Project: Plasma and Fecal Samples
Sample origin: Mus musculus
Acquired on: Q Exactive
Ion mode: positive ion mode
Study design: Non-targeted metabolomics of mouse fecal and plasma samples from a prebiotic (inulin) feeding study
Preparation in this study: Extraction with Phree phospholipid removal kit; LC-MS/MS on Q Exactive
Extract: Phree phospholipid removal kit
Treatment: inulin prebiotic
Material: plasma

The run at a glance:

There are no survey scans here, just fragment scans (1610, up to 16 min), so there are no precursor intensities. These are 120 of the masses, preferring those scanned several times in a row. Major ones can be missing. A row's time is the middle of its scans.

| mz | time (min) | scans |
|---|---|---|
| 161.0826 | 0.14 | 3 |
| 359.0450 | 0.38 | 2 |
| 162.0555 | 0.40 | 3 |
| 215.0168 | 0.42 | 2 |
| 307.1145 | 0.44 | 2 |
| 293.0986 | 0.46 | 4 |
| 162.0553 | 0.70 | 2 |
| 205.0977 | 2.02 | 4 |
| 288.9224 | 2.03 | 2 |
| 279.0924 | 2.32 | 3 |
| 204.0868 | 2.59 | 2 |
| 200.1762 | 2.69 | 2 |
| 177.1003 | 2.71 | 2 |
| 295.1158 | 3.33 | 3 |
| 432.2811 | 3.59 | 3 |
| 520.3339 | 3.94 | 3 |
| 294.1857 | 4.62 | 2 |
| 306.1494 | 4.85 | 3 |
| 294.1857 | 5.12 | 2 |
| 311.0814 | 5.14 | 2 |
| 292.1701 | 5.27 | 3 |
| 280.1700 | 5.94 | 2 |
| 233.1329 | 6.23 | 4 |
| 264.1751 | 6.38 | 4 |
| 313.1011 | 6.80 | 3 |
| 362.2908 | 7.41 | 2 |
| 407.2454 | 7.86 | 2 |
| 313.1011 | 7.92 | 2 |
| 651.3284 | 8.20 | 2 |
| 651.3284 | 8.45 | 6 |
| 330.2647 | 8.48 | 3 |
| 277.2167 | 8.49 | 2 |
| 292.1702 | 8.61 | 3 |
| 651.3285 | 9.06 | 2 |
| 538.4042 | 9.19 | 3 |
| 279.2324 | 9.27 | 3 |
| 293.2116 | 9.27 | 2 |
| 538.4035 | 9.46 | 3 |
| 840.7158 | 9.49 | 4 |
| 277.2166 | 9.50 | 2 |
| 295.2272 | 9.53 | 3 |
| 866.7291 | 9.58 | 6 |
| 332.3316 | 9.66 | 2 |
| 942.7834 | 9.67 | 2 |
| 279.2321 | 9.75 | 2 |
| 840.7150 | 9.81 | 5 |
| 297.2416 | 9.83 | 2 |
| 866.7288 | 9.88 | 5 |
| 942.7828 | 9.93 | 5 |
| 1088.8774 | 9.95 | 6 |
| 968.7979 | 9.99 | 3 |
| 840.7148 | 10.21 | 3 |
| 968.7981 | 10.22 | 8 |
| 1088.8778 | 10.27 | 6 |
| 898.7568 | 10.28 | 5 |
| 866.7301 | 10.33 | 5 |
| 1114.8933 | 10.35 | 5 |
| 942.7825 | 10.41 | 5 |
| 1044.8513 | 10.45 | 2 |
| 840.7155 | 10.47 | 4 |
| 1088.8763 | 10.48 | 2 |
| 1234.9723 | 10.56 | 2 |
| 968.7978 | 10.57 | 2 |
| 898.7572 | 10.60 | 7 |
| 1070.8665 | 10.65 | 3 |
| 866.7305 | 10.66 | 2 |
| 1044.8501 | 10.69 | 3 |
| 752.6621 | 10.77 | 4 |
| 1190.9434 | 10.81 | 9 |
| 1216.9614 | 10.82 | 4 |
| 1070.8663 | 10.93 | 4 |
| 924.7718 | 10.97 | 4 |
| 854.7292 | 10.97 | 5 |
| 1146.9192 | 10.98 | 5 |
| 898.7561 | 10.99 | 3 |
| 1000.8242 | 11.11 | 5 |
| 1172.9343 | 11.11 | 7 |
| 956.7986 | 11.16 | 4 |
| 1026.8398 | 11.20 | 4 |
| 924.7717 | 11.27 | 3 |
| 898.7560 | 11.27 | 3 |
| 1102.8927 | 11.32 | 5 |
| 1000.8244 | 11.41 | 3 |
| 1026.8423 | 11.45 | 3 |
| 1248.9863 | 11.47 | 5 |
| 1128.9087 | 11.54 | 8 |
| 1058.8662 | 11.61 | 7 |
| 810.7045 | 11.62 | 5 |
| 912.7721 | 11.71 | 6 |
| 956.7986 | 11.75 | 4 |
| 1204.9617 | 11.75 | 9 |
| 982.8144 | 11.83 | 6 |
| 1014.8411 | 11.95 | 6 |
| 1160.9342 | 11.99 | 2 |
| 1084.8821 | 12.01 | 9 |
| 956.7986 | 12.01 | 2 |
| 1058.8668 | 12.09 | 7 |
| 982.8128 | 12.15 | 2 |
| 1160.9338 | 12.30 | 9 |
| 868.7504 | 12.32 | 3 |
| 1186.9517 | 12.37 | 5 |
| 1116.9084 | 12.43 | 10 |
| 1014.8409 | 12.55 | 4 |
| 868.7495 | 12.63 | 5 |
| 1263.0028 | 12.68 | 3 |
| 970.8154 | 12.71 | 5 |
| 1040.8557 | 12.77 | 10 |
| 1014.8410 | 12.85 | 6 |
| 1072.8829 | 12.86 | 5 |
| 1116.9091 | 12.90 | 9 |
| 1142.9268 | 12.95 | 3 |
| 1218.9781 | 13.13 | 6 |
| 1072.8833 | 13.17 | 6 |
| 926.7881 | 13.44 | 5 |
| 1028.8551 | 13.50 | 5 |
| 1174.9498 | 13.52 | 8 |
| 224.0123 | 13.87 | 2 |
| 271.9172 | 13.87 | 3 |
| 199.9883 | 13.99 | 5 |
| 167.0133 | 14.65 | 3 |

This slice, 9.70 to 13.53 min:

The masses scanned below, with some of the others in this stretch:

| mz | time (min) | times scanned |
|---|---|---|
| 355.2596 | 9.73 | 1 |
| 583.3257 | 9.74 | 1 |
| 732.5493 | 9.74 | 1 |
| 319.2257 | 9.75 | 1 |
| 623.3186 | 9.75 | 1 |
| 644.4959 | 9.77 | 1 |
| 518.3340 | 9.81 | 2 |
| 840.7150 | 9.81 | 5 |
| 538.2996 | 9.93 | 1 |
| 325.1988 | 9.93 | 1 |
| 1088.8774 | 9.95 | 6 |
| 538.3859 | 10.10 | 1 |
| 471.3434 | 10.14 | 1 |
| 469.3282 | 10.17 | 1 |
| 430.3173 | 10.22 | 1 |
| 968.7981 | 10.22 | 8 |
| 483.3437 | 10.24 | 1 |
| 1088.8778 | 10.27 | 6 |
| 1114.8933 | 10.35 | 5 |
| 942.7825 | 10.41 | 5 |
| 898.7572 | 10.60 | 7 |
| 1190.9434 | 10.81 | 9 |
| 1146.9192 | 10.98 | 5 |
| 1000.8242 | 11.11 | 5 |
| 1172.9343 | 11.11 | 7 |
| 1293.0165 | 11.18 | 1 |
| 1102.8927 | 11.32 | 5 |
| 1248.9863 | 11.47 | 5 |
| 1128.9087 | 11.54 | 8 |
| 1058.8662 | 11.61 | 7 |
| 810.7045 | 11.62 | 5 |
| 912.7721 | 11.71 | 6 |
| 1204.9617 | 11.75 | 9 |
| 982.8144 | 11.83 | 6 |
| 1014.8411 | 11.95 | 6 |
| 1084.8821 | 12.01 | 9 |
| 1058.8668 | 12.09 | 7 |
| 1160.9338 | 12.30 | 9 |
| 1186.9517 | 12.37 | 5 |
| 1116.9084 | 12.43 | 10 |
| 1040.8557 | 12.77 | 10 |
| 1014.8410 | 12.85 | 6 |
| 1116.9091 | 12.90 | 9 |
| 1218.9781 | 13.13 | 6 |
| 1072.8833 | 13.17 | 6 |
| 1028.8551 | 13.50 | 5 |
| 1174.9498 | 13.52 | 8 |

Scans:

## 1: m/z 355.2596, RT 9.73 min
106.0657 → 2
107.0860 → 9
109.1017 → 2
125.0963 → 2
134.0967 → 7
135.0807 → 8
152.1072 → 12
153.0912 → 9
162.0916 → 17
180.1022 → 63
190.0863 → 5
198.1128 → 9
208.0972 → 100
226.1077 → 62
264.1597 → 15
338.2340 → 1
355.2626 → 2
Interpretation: Likely formula C19H31NO4 ([M+NH4]+, ion C19H35N2O4+).
Peaks:
  355.2626: precursor
  226.1077: C11H16NO4+ (loss of C8H19N)
  198.1128: C10H16NO3+ (loss of C9H19NO)
  190.0863: C11H12NO2+
  180.1022: C10H14NO2+ (loss of C9H21NO2)
  162.0916: C10H12NO+
  153.0912: C9H13O2+
  152.1072: C9H14NO+
  135.0807: C9H11O+
  134.0967: C9H12N+
  107.0860: C8H11+

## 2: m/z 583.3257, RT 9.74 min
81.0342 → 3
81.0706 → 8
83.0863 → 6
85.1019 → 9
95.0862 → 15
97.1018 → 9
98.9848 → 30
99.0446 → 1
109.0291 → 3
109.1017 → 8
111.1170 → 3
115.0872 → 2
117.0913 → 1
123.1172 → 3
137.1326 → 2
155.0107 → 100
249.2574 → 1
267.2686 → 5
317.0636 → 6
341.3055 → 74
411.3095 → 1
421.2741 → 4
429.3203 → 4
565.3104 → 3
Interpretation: Likely the lipid LPI 18:0 (C27H53O12P, [M+H-H2O]+).
Peaks:
  421.2741: C21H42O6P+ (loss of C6H10O5)
  341.3055: C21H41O3+
  317.0636: C9H18O10P+
  267.2686: C18H35O+
  155.0107: C3H8O5P+
  109.1017: C8H13+
  98.9848: H4O4P+
  97.1018: C7H13+
  95.0862: C7H11+
  85.1019: C6H13+
  83.0863: C6H11+
  81.0706: C6H9+

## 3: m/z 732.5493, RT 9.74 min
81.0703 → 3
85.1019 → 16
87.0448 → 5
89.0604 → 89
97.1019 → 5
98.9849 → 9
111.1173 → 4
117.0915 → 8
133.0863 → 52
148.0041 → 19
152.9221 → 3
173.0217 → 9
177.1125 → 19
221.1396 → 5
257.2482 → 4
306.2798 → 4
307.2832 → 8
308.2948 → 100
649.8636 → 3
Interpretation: Ion formula probably C36H78NO13+. Likely class: Organooxygen compounds. A better scan would help confirm this.
Peaks:
  308.2948: C20H38NO+
  221.1396: C10H21O5+
  177.1125: C8H17O4+
  133.0863: C6H13O3+
  117.0915: C6H13O2+
  111.1173: C8H15+
  97.1019: C7H13+
  89.0604: C4H9O2+
  87.0448: C4H7O2+
  85.1019: C6H13+

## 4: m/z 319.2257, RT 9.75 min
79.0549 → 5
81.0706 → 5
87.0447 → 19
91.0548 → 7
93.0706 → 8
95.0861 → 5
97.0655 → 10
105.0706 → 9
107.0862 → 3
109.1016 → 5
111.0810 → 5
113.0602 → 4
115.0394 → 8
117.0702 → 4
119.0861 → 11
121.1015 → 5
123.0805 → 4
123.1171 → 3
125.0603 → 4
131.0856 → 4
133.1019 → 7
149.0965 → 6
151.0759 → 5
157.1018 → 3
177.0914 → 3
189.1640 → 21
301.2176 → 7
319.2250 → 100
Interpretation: Composition C18H32NaO3+; not identified further. This ion alone may not settle the call.
Peaks:
  319.2250: precursor
  189.1640: C14H21+
  157.1018: C12H13+
  151.0759: C9H11O2+
  149.0965: C10H13O+
  133.1019: C10H13+
  131.0856: C10H11+
  125.0603: C7H9O2+ (loss of C11H23NaO)
  123.1171: C9H15+ (loss of C9H17NaO3)
  123.0805: C8H11O+ (loss of C10H21NaO2)
  121.1015: C9H13+ (loss of C9H19NaO3)
  119.0861: C9H11+
  117.0702: C9H9+
  115.0394: C5H7O3+
  113.0602: C6H9O2+
  111.0810: C7H11O+
  109.1016: C8H13+
  107.0862: C8H11+
  105.0706: C8H9+
  97.0655: C6H9O+
  95.0861: C7H11+
  93.0706: C7H9+
  91.0548: C7H7+
  87.0447: C4H7O2+
  81.0706: C6H9+
  79.0549: C6H7+

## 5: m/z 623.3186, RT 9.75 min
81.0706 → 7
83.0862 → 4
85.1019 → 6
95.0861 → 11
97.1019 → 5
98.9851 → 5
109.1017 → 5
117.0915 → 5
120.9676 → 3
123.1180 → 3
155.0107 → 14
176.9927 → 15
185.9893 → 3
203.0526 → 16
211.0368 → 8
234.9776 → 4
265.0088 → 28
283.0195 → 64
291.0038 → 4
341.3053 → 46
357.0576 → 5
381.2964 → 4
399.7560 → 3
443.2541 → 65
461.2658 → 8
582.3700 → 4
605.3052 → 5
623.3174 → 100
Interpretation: Appears at about the same time as scan 2, and together they fit one molecule, C27H53O12P, as [M+H-H2O]+ there and [M+Na]+ here. A weak lead: LPI 18:0, C27H53O12P, [M+Na]+.
Peaks:
  623.3174: precursor
  461.2658: C21H43NaO7P+ (loss of C6H10O5)
  443.2541: C21H41NaO6P+ (loss of C6H12O6)
  357.0576: C9H19NaO11P+
  341.3053: C21H41O3+
  283.0195: C6H13NaO9P+
  265.0088: C6H11NaO8P+
  203.0526: C6H12NaO6+
  176.9927: C3H7NaO5P+
  117.0915: C6H13O2+
  109.1017: C8H13+
  97.1019: C7H13+
  95.0861: C7H11+
  85.1019: C6H13+
  83.0862: C6H11+
  81.0706: C6H9+

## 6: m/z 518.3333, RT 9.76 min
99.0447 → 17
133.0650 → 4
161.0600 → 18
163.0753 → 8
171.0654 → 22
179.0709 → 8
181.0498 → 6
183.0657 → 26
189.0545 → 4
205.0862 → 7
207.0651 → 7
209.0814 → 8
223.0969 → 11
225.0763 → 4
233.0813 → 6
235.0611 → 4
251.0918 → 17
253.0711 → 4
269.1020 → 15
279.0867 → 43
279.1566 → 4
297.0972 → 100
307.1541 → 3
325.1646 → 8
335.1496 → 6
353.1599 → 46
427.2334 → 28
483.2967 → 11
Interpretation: Likely formula C26H44O9 ([M+NH4]+, ion C26H48NO9+). A better scan would help confirm this.
Peaks:
  483.2967: C26H43O8+ (loss of H2O + NH3)
  279.0867: C14H15O6+
  269.1020: C13H17O6+
  251.0918: C13H15O5+
  233.0813: C13H13O4+
  223.0969: C12H15O4+
  209.0814: C11H13O4+
  207.0651: C11H11O4+
  205.0862: C12H13O3+
  189.0545: C11H9O3+
  183.0657: C9H11O4+
  181.0498: C9H9O4+
  179.0709: C10H11O3+
  171.0654: C8H11O4+
  163.0753: C10H11O2+
  161.0600: C10H9O2+
  133.0650: C9H9O+
  99.0447: C5H7O2+

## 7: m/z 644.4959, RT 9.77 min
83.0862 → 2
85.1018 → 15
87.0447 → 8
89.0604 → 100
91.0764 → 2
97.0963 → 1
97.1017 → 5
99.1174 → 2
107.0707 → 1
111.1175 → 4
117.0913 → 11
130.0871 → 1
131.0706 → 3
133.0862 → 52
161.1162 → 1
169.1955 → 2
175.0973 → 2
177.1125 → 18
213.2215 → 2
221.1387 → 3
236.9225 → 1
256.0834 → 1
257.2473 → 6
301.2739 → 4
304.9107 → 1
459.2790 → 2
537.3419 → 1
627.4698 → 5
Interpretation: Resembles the [M+NH4]+ spectrum of Polidocanol (CCCCCCCCCCCCOCCOCCOCCOCCOCCOCCOCCOCCOCCO, m/z 600.4681); the precursor differs by +C2H4O. Formula C32H66O11, [M+NH4]+. The scaffold is a hypothesis.
Peaks:
  627.4698: C32H67O11+ (loss of NH3)
  301.2739: C18H37O3+
  257.2473: C16H33O2+
  221.1387: C10H21O5+
  213.2215: C14H29O+
  177.1125: C8H17O4+
  175.0973: C8H15O4+
  169.1955: C12H25+
  133.0862: C6H13O3+
  131.0706: C6H11O3+
  117.0913: C6H13O2+
  111.1175: C8H15+
  107.0707: C4H11O3+
  99.1174: C7H15+
  97.1017: C7H13+
  91.0764: C4H11O2+
  89.0604: C4H9O2+
  87.0447: C4H7O2+
  85.1018: C6H13+
  83.0862: C6H11+

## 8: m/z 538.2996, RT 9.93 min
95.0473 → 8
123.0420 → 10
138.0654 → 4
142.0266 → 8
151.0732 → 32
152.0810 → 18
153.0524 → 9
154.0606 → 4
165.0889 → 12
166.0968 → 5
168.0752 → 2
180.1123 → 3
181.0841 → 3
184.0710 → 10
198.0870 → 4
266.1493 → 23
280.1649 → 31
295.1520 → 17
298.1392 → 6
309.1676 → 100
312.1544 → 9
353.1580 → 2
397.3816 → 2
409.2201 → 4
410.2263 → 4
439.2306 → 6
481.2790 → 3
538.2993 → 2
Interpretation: Formula candidates: C26H45NNaO9+ 0.24. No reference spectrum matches.

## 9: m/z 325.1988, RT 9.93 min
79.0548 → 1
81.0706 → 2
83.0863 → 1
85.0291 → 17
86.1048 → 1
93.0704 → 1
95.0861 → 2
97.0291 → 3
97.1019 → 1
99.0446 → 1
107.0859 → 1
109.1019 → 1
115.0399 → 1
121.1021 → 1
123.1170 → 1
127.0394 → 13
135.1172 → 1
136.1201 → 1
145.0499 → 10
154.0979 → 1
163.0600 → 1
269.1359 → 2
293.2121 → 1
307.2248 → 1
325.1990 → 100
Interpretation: Likely formula C16H30O5 ([M+Na]+, ion C16H30NaO5+). This ion alone may not settle the call.
Peaks:
  325.1990: precursor
  269.1359: C12H22NaO5+ (loss of C4H8)
  163.0600: C6H11O5+ (loss of C10H19Na)
  145.0499: C6H9O4+ (loss of C10H21NaO)
  135.1172: C10H15+
  127.0394: C6H7O3+
  121.1021: C9H13+
  109.1019: C8H13+
  107.0859: C8H11+
  99.0446: C5H7O2+
  97.1019: C7H13+
  97.0291: C5H5O2+
  95.0861: C7H11+
  93.0704: C7H9+
  85.0291: C4H5O2+
  83.0863: C6H11+
  81.0706: C6H9+

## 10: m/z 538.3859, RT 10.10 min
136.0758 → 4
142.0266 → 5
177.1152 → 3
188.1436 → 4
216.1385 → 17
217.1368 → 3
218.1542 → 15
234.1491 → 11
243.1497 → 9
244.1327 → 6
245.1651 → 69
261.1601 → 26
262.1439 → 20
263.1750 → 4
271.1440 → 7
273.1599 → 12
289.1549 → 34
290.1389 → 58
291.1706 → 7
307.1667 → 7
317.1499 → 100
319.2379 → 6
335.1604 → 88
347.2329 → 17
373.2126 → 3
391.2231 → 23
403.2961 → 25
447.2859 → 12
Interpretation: Formula candidates: C29H52N3O6+ 0.18. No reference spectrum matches.

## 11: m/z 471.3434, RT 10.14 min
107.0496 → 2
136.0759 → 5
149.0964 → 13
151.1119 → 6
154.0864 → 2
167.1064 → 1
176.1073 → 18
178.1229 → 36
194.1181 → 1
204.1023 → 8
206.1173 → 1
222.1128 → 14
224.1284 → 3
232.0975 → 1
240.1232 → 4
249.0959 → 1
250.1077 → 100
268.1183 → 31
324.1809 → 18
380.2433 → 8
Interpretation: Ion formula probably C25H47N2O6+. This ion alone may not settle the call.
Peaks:
  250.1077: C13H16NO4+
  240.1232: C12H18NO4+
  222.1128: C12H16NO3+
  204.1023: C12H14NO2+
  178.1229: C11H16NO+
  176.1073: C11H14NO+
  151.1119: C10H15O+
  149.0964: C10H13O+
  136.0759: C8H10NO+

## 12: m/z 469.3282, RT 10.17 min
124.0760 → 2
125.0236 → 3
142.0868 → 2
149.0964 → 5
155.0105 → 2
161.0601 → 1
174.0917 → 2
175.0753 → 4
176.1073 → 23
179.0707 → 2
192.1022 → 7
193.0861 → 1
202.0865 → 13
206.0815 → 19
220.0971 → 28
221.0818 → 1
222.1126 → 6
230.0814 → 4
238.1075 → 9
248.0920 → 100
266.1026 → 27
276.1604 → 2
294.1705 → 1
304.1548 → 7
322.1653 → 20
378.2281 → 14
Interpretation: Likely formula C25H41NO6 ([M+NH4]+, ion C25H45N2O6+).
Peaks:
  248.0920: C13H14NO4+
  238.1075: C12H16NO4+
  230.0814: C13H12NO3+
  222.1126: C12H16NO3+
  220.0971: C12H14NO3+
  206.0815: C11H12NO3+
  202.0865: C12H12NO2+
  192.1022: C11H14NO2+
  176.1073: C11H14NO+
  149.0964: C10H13O+

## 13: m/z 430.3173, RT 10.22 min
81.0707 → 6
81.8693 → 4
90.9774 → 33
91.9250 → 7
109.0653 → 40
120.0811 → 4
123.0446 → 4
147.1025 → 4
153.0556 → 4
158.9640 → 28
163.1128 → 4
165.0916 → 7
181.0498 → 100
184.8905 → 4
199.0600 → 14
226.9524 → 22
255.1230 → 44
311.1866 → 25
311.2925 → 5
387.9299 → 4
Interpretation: Likely formula C23H40O6 ([M+NH4]+, ion C23H44NO6+).
Peaks:
  199.0600: C9H11O5+
  181.0498: C9H9O4+
  165.0916: C10H13O2+
  163.1128: C11H15O+
  153.0556: C8H9O3+
  123.0446: C7H7O2+
  109.0653: C7H9O+
  81.0707: C6H9+

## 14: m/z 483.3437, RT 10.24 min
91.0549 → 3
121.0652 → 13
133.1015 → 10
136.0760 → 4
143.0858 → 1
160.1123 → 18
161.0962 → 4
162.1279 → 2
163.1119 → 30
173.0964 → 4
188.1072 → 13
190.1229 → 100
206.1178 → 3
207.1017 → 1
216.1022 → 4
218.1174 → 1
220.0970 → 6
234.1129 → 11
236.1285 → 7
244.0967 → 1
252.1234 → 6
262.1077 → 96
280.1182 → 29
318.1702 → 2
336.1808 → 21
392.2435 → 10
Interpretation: Formula candidates: C26H47N2O6+ 0.51. Under C26H47N2O6+: fragment formulas: 262.1077 C14H16NO4+, 252.1234 C13H18NO4+, 236.1285 C13H18NO3+, 234.1129 C13H16NO3+, 220.0970 C12H14NO3+, 190.1229 C12H16NO+, 188.1072 C12H14NO+, 173.0964 C12H13O+, 163.1119 C11H15O+, 160.1123 C11H14N+, 136.0760 C8H10NO+, 133.1015 C10H13+, 121.0652 C8H9O+. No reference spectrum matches.

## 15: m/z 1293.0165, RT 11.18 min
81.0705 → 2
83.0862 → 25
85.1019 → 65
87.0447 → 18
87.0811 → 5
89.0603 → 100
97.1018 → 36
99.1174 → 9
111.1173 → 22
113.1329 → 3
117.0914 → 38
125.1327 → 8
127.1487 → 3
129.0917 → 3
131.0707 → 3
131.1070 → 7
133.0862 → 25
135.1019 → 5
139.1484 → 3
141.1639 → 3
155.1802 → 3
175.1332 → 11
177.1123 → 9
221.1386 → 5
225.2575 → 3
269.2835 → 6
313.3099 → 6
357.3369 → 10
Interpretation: Fragments with one fitting formula: 133.0862 C6H13O3+, 131.1070 C7H15O2+, 125.1327 C9H17+, 117.0914 C6H13O2+, 111.1173 C8H15+, 99.1174 C7H15+, 97.1018 C7H13+, 89.0603 C4H9O2+, 87.0811 C5H11O+, 87.0447 C4H7O2+, 85.1019 C6H13+, 83.0862 C6H11+. Commonly read as 133.0862 (polyethylene glycol unit), 89.0603 (polyethylene glycol unit), though other structures fit. Formula: undetermined. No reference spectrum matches.

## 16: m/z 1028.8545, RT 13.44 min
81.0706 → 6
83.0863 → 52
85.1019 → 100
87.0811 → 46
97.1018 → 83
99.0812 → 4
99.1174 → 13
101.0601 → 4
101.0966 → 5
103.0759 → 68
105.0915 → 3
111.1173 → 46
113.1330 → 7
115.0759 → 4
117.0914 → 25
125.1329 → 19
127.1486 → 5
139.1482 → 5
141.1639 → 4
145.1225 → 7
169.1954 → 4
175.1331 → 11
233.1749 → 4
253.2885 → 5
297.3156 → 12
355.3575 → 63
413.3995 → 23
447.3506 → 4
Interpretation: Fragments with one fitting formula: 145.1225 C8H17O2+, 139.1482 C10H19+, 125.1329 C9H17+, 117.0914 C6H13O2+, 113.1330 C8H17+, 111.1173 C8H15+, 103.0759 C5H11O2+, 99.1174 C7H15+, 97.1018 C7H13+, 87.0811 C5H11O+, 85.1019 C6H13+, 83.0863 C6H11+, 81.0706 C6H9+. Formula: undetermined. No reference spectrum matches.

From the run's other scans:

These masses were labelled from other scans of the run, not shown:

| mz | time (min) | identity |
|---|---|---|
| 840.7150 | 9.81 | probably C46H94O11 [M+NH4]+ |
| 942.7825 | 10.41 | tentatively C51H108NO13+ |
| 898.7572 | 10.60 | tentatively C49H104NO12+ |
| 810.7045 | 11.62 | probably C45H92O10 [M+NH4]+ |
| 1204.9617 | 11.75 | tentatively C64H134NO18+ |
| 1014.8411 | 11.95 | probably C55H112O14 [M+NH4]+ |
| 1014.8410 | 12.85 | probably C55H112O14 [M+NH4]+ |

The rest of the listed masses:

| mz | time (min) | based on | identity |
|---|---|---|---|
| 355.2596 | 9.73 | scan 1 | probably C19H31NO4 [M+NH4]+ |
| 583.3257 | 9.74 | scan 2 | likely LPI 18:0, C27H53O12P [M+H-H2O]+ |
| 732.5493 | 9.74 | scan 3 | tentatively C36H78NO13+ |
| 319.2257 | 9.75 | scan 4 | probably C18H32NaO3+ |
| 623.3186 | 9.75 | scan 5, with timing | probably [M+Na]+ of the molecule that gives 583.3257 (likely LPI 18:0) |
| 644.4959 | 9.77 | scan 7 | probably C32H66O11 [M+NH4]+ |
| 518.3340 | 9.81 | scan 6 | probably C26H44O9 [M+NH4]+ |
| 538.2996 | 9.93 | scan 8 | unlabelled |
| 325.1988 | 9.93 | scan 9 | probably C16H30O5 [M+Na]+ |
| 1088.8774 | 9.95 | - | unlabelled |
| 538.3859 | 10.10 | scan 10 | unlabelled |
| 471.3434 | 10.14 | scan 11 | tentatively C25H47N2O6+ |
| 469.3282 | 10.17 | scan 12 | probably C25H41NO6 [M+NH4]+ |
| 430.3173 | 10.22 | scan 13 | probably C23H40O6 [M+NH4]+ |
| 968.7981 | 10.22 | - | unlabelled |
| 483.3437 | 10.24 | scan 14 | unlabelled |
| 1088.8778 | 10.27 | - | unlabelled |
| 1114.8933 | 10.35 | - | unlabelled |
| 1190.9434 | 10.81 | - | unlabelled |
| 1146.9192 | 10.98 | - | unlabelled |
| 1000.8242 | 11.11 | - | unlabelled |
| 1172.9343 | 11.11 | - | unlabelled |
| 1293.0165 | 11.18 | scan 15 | unlabelled |
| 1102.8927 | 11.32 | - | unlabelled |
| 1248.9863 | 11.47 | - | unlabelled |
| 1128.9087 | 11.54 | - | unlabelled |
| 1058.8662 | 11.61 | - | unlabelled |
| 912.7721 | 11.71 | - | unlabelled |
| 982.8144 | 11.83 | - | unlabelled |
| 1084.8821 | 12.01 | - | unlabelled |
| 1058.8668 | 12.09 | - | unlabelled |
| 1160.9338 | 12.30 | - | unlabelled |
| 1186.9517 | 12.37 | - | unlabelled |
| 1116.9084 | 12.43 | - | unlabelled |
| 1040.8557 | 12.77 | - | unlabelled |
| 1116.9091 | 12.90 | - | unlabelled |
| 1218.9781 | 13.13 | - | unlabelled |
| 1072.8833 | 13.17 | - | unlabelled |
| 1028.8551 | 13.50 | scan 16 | unlabelled |
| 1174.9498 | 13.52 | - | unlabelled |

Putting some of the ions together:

- At 9.74 min, 2 masses probably come from one molecule, likely LPI 18:0 (C27H53O12P): 583.3257 [M+H-H2O]+ and 623.3186 [M+Na]+.